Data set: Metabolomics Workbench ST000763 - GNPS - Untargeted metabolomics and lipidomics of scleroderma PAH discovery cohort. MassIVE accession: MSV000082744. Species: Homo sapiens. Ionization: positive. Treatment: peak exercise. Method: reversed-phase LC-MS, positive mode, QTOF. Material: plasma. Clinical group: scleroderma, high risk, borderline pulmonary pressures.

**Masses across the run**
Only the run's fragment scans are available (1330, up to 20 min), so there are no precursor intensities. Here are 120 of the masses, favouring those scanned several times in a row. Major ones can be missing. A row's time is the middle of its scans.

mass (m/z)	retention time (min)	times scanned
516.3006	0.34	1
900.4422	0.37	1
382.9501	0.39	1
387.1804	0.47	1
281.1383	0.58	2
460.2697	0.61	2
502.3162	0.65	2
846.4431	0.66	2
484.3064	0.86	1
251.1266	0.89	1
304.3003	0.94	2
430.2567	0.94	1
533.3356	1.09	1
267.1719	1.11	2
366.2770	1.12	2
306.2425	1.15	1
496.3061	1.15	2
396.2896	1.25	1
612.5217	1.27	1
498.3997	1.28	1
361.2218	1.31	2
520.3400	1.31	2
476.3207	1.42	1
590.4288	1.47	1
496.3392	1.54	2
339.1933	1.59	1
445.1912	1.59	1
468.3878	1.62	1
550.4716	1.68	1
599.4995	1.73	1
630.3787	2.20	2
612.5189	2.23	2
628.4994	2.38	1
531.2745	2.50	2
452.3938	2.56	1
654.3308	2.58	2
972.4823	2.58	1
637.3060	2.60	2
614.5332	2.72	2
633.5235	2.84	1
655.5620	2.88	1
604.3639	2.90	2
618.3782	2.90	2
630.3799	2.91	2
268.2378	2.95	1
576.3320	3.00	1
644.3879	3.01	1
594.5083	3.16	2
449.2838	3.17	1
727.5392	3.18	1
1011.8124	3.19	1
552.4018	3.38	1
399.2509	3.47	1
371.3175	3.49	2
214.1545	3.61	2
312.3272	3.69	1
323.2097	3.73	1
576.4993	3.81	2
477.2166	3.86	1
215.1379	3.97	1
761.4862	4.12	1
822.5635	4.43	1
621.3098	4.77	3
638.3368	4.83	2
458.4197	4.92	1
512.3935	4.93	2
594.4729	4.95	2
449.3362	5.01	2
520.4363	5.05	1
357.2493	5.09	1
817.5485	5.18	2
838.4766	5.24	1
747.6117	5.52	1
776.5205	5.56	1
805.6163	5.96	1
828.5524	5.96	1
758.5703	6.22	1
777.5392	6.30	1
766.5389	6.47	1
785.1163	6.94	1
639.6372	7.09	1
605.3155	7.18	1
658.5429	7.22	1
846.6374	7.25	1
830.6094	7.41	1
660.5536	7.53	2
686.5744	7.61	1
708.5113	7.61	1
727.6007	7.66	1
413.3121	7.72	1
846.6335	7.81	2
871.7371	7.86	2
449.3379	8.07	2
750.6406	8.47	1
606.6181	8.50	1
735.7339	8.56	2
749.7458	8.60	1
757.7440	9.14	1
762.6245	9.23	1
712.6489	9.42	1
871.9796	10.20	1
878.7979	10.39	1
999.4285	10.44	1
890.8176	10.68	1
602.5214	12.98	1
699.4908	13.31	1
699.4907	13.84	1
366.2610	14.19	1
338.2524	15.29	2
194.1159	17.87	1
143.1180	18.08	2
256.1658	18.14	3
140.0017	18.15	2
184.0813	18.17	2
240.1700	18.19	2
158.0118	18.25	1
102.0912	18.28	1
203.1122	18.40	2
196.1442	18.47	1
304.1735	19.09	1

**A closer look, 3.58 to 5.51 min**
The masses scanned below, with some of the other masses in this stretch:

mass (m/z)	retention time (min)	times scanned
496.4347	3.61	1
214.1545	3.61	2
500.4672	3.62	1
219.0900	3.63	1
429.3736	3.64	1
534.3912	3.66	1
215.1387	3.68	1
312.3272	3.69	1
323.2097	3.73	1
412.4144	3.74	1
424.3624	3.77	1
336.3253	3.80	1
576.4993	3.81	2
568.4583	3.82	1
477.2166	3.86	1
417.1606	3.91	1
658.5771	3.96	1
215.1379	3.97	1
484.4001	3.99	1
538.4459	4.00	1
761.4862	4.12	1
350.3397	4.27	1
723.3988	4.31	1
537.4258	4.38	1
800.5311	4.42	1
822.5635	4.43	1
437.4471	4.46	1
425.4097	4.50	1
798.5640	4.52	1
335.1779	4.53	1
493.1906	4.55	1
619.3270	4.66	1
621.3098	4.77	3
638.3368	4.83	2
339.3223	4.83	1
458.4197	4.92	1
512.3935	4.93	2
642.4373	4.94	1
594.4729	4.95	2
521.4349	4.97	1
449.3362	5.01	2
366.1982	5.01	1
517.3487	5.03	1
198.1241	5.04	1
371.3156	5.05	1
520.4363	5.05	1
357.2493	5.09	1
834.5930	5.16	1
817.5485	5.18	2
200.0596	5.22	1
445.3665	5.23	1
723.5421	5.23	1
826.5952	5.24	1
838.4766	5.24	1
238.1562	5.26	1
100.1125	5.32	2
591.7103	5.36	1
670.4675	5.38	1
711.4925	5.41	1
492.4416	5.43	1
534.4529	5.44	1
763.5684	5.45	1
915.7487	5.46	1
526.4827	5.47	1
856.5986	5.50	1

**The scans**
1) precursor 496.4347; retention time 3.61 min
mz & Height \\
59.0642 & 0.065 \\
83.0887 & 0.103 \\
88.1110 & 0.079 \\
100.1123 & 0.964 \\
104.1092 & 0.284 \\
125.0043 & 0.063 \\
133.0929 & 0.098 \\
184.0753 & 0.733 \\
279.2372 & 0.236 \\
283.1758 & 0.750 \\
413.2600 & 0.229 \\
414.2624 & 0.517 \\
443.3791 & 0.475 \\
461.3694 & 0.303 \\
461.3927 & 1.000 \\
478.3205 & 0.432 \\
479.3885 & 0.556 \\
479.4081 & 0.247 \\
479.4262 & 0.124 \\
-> Neutral losses: NH3 to 479.4081. Low-mass fragments fit 100.1123 C6H14N+. No formula scored well. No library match.

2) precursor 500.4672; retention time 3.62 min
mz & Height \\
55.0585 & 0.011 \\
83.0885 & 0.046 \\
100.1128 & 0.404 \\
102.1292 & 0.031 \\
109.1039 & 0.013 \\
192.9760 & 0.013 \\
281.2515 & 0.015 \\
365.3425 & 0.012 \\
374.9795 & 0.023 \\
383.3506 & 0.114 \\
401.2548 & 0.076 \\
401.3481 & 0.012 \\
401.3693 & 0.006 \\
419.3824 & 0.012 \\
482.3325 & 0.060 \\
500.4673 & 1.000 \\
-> Low-mass fragments fit 100.1128 C6H14N+. Candidate ion formulas, none certain: C30H62NO4+ 0.10. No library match.

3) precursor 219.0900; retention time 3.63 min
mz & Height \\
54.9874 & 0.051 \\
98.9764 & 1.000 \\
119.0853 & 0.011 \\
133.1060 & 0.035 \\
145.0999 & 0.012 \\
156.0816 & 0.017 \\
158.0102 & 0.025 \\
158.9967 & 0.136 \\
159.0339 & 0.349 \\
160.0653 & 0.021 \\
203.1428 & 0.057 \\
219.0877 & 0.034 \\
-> Likely metal adduct ion.

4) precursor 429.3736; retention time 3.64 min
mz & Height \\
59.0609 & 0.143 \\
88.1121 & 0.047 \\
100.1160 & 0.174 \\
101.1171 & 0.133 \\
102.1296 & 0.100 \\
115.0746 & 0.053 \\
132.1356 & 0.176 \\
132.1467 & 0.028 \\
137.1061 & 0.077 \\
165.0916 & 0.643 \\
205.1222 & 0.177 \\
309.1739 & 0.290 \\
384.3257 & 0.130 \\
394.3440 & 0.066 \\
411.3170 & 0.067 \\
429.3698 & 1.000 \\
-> Low-mass fragments fit 88.1121 C5H14N+, 59.0609 C2H7N2+. No formula scored well. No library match.

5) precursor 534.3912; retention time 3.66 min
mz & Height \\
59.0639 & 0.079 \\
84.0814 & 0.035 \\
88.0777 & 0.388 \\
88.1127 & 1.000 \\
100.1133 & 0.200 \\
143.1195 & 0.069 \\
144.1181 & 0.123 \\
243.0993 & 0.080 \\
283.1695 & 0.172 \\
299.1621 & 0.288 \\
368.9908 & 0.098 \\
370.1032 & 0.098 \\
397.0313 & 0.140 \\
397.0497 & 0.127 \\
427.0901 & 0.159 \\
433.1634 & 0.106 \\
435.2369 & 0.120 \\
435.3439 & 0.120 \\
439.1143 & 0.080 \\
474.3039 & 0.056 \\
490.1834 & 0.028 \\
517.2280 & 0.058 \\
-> Low-mass fragments fit 100.1133 C6H14N+, 88.1127 C5H14N+. No formula scored well. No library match.

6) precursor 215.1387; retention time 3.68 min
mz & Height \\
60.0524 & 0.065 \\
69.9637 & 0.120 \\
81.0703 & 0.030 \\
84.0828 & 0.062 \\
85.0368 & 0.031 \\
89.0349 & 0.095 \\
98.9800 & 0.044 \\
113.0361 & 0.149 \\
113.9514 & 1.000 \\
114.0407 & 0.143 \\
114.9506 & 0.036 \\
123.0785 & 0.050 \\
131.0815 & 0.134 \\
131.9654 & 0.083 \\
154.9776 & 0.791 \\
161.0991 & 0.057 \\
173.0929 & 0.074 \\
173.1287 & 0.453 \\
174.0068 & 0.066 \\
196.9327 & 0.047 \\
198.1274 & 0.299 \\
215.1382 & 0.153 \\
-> Ion formula probably C10H19N2O3+. This ion alone may not settle the call. Much of the strong signal is not assigned to this ion.

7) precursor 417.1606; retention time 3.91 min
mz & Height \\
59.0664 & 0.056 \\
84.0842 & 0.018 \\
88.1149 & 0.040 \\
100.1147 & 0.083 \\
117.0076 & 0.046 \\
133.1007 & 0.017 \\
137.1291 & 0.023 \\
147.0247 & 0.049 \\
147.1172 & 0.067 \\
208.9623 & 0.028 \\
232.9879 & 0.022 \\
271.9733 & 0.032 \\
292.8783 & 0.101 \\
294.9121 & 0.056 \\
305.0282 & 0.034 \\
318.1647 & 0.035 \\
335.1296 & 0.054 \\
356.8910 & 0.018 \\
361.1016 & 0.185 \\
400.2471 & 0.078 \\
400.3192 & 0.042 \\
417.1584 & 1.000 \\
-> Low-mass fragments fit 147.1172 C11H15+, 133.1007 C10H13+. No formula scored well. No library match.

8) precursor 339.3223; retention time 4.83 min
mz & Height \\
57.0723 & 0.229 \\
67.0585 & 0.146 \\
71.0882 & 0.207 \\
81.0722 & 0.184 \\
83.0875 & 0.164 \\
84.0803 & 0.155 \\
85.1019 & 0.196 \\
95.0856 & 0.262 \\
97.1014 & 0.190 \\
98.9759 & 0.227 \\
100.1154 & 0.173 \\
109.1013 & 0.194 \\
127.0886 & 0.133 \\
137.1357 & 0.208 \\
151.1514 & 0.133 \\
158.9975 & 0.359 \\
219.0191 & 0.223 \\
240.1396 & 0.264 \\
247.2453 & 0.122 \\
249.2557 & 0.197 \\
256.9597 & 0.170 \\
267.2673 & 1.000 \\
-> Low-mass fragments fit 109.1013 C8H13+, 97.1014 C7H13+, 95.0856 C7H11+, 85.1019 C6H13+, 84.0803 C5H10N+. No formula scored well. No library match.

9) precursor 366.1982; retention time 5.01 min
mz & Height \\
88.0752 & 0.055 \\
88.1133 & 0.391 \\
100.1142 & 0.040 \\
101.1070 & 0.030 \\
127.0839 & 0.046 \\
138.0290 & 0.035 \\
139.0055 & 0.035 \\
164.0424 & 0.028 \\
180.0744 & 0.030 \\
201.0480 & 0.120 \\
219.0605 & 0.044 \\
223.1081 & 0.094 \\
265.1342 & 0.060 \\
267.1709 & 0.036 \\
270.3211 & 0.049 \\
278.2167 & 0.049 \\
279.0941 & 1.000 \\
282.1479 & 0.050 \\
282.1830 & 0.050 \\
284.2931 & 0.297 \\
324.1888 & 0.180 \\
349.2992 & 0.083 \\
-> Neutral losses: C2H2O to 324.1888. Low-mass fragments fit 88.0752 C4H10NO+. No formula scored well. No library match.

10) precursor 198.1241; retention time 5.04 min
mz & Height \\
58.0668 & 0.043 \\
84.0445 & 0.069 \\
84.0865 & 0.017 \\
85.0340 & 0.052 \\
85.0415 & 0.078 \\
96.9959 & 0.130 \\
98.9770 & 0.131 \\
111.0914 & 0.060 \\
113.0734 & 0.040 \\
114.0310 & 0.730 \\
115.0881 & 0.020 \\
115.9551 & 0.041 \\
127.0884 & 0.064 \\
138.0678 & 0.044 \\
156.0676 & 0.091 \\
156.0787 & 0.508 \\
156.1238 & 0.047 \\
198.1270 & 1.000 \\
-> Neutral losses: C3H6 to 156.0787. Low-mass fragments fit 111.0914 C6H11N2+, 84.0445 C4H6NO+. No formula scored well. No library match.

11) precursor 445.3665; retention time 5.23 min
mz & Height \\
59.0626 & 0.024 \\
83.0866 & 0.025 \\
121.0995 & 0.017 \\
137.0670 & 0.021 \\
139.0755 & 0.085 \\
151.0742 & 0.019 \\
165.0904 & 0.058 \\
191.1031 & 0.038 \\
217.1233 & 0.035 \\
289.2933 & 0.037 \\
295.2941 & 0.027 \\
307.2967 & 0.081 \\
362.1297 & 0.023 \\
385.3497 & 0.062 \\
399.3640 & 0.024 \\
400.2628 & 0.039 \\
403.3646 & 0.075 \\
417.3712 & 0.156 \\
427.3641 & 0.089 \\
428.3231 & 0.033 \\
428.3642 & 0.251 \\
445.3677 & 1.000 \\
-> Ion formula probably C29H49O3+. A better scan would help confirm this.

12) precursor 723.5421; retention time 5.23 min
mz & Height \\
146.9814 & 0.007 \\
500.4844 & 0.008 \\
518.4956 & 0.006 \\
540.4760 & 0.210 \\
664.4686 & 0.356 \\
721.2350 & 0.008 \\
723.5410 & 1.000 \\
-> A weak lead: SM 34:2;O2, C39H77N2O6P, [M+Na]+.
Peaks: 723.5410: precursor; 664.4686: C36H68NNaO6P+ (loss of C3H9N)

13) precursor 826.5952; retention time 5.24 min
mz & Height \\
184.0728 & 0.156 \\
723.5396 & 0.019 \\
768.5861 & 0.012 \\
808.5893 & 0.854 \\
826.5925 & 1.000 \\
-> Probably PC 38:4;O, C46H84NO9P, as [M+H]+.
Peaks: 826.5925: precursor; 808.5893: C46H83NO8P+ (loss of H2O); 184.0728: C5H15NO4P+

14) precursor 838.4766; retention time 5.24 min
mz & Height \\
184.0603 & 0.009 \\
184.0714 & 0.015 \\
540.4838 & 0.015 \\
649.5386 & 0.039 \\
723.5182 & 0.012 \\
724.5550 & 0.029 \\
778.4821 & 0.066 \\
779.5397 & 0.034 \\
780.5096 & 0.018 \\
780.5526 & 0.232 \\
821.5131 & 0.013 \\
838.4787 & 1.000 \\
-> Ion formula probably C48H69KN3O7+. This ion alone may not settle the call.

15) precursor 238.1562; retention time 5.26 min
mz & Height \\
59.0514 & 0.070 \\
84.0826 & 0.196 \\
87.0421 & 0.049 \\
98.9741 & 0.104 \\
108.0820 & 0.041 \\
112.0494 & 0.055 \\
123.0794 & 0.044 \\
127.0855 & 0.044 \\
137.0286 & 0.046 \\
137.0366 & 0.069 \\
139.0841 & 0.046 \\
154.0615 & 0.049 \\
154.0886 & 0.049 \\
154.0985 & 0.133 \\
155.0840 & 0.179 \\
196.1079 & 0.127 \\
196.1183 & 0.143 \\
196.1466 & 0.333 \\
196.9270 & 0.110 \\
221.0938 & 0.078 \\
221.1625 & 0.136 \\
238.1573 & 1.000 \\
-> Neutral losses: C2H2O to 196.1466. Low-mass fragments fit 108.0820 C7H10N+. No formula scored well. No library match.

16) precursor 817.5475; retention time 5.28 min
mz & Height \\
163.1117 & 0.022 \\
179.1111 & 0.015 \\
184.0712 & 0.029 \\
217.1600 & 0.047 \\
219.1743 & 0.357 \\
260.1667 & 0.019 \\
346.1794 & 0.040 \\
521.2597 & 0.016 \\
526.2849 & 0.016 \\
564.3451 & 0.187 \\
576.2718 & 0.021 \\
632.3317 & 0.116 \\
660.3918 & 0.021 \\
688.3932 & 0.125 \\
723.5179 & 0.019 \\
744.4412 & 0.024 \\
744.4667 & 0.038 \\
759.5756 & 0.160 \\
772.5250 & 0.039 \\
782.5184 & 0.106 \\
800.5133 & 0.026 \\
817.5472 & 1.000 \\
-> Likely formula C48H69N3O7 ([M+NH4]+, ion C48H73N4O7+).
Peaks: 817.5472: precursor; 772.5250: C47H70N3O6+ (loss of CH3NO); 723.5179: C45H71O7+ (loss of C3H2N4); 660.3918: C40H54NO7+ (loss of C8H19N3); 632.3317: C36H46N3O7+ (loss of C12H27N); 576.2718: C32H38N3O7+; 564.3451: C33H46N3O5+; 260.1667: C16H22NO2+; 219.1743: C15H23O+; 217.1600: C15H21O+; 184.0712: C7H10N3O3+; 163.1117: C11H15O+
Possible structures for C48H69N3O7 [M+NH4]+ (probability): 0.12 CC(C)(C)c1cc(Cn2c(=O)n(Cc3cc(C(C)(C)C)c(O)c(C(C)(C)C)c3)c(=O)n(C(O)c3cc(C(C)(C)C)c(O)c(C(C)(C)C)c3)c2=O)cc(C(C)(C)C)c1O (in silico); 0.04 CC(C)(C)c1cc(Cn2c(=O)n(Cc3cc(C(C)(C)C)c(O)c(C(C)(C)C)c3)c(=O)n(Cc3cc(C(C)(C)C)c(O)c(C(C)(C)CO)c3)c2=O)cc(C(C)(C)C)c1O (in silico); 0.84 not listed

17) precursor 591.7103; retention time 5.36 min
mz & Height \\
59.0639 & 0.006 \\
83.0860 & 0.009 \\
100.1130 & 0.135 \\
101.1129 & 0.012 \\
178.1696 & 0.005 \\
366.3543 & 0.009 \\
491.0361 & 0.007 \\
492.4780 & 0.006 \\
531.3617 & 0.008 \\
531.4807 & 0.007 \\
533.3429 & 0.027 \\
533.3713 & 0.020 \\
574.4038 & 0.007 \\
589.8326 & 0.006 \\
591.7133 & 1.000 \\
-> Low-mass fragments fit 100.1130 C6H14N+, 83.0860 C6H11+. No formula scored well. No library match.

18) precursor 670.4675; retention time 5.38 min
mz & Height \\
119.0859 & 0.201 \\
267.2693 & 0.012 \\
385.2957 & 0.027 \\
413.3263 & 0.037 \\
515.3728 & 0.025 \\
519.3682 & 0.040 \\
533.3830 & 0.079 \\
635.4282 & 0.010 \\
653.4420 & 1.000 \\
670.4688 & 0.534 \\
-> Likely formula C40H60O7 ([M+NH4]+, ion C40H64NO7+).
Peaks: 670.4688: precursor; 653.4420: C40H61O7+ (loss of NH3); 533.3830: C32H53O6+ (loss of C8H11NO); 519.3682: C31H51O6+ (loss of C9H13NO); 119.0859: C9H11+

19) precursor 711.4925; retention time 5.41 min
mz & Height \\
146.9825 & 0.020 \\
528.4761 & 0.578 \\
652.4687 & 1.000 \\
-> Ion formula probably C42H67N2O7+. This ion alone may not settle the call.
Peaks: 652.4687: C41H64O6+•

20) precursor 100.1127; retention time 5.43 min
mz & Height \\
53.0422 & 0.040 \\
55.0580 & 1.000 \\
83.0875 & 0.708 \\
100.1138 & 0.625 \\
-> Composition C6H14N+; not identified further.

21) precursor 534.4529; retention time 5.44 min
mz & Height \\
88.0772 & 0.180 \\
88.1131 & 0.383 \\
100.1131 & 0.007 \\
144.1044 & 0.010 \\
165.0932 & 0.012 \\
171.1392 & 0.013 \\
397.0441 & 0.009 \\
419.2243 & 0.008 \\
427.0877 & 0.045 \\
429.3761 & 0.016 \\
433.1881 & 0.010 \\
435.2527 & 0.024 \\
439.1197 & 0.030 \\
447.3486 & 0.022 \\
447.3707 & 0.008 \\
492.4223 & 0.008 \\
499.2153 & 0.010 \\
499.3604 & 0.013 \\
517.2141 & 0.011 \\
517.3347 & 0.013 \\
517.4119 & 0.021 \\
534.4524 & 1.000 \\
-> Ion formula probably C33H60NO4+. A better scan would help confirm this.
Peaks: 534.4524: precursor; 447.3486: C28H47O4+ (loss of C5H13N); 429.3761: C29H49O2+ (loss of C4H11NO2); 88.1131: C5H14N+

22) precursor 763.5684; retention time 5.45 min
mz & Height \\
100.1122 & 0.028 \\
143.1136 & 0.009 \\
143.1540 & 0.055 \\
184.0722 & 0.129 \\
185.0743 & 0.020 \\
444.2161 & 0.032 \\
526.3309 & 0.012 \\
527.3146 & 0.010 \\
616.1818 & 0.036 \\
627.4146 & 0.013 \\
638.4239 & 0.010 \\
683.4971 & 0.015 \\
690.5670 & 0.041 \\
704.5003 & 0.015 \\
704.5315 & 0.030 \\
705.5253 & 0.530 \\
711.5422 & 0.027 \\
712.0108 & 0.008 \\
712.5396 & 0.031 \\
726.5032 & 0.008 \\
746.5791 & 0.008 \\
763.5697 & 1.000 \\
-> Low-mass fragments fit 143.1540 C8H19N2+, 100.1122 C6H14N+. No formula scored well. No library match.

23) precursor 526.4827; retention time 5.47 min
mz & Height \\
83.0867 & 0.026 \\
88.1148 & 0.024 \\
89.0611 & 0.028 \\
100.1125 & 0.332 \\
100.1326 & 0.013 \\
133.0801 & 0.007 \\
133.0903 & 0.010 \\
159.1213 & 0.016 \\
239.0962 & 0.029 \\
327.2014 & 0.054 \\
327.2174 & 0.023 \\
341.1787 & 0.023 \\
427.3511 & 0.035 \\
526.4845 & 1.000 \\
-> Composition C32H64NO4+; not identified further. A better scan would help confirm this.
Peaks: 526.4845: precursor; 100.1125: C6H14N+; 83.0867: C6H11+

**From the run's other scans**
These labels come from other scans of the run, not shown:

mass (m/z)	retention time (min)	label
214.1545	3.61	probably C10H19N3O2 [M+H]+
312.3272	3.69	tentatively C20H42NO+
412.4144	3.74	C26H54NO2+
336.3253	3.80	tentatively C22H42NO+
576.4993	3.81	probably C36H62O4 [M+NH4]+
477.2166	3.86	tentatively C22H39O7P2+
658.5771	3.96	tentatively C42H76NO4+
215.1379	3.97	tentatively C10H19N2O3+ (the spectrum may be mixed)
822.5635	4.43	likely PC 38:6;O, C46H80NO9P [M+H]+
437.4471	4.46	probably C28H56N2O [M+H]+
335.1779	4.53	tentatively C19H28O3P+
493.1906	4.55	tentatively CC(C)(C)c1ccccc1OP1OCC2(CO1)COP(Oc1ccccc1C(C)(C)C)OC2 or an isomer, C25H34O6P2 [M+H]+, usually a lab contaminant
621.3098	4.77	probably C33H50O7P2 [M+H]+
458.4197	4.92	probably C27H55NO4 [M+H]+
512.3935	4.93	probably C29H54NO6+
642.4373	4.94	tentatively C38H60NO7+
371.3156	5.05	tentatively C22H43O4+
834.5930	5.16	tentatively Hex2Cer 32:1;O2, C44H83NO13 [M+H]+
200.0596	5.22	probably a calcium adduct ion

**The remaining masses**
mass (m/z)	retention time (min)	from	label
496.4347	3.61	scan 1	unknown
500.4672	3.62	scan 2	unknown
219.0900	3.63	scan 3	probably a metal adduct ion
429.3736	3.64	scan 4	unknown
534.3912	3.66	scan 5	unknown
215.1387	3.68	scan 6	tentatively C10H19N2O3+ (the spectrum may be mixed)
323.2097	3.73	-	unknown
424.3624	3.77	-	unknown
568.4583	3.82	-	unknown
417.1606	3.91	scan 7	unknown
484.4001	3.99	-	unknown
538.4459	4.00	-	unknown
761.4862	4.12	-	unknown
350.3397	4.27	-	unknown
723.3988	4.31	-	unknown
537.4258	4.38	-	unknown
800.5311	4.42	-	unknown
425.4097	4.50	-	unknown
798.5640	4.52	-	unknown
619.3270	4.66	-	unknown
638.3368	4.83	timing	probably [M+NH4]+ of the molecule that gives 621.3098 (C33H50O7P2)
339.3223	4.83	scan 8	unknown
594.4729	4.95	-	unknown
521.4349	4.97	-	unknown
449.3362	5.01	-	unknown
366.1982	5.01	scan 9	unknown
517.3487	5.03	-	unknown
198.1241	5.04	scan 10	unknown
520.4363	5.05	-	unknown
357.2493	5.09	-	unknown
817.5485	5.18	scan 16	probably C48H69N3O7 [M+NH4]+
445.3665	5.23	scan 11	tentatively C29H49O3+
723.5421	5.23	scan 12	tentatively SM 34:2;O2, C39H77N2O6P [M+Na]+
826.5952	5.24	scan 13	likely PC 38:4;O, C46H84NO9P [M+H]+
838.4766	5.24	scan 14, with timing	probably [M+K]+ of the molecule that gives 817.5485 (C48H69N3O7)
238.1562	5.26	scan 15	unknown
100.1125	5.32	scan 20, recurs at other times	probably C6H14N+ (perhaps background, or a peak's tail)
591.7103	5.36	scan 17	unknown
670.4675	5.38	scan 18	probably C40H60O7 [M+NH4]+
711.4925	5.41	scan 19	tentatively C42H67N2O7+
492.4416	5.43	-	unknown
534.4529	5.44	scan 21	tentatively C33H60NO4+
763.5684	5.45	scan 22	unknown
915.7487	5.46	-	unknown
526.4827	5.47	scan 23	probably C32H64NO4+
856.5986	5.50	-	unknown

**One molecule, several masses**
- At 4.77 min, 2 masses probably come from one molecule, C33H50O7P2: 621.3098 [M+H]+ and 638.3368 [M+NH4]+.
- At 5.18 min, 2 masses probably come from one molecule, C48H69N3O7: 817.5485 [M+NH4]+ and 838.4766 [M+K]+.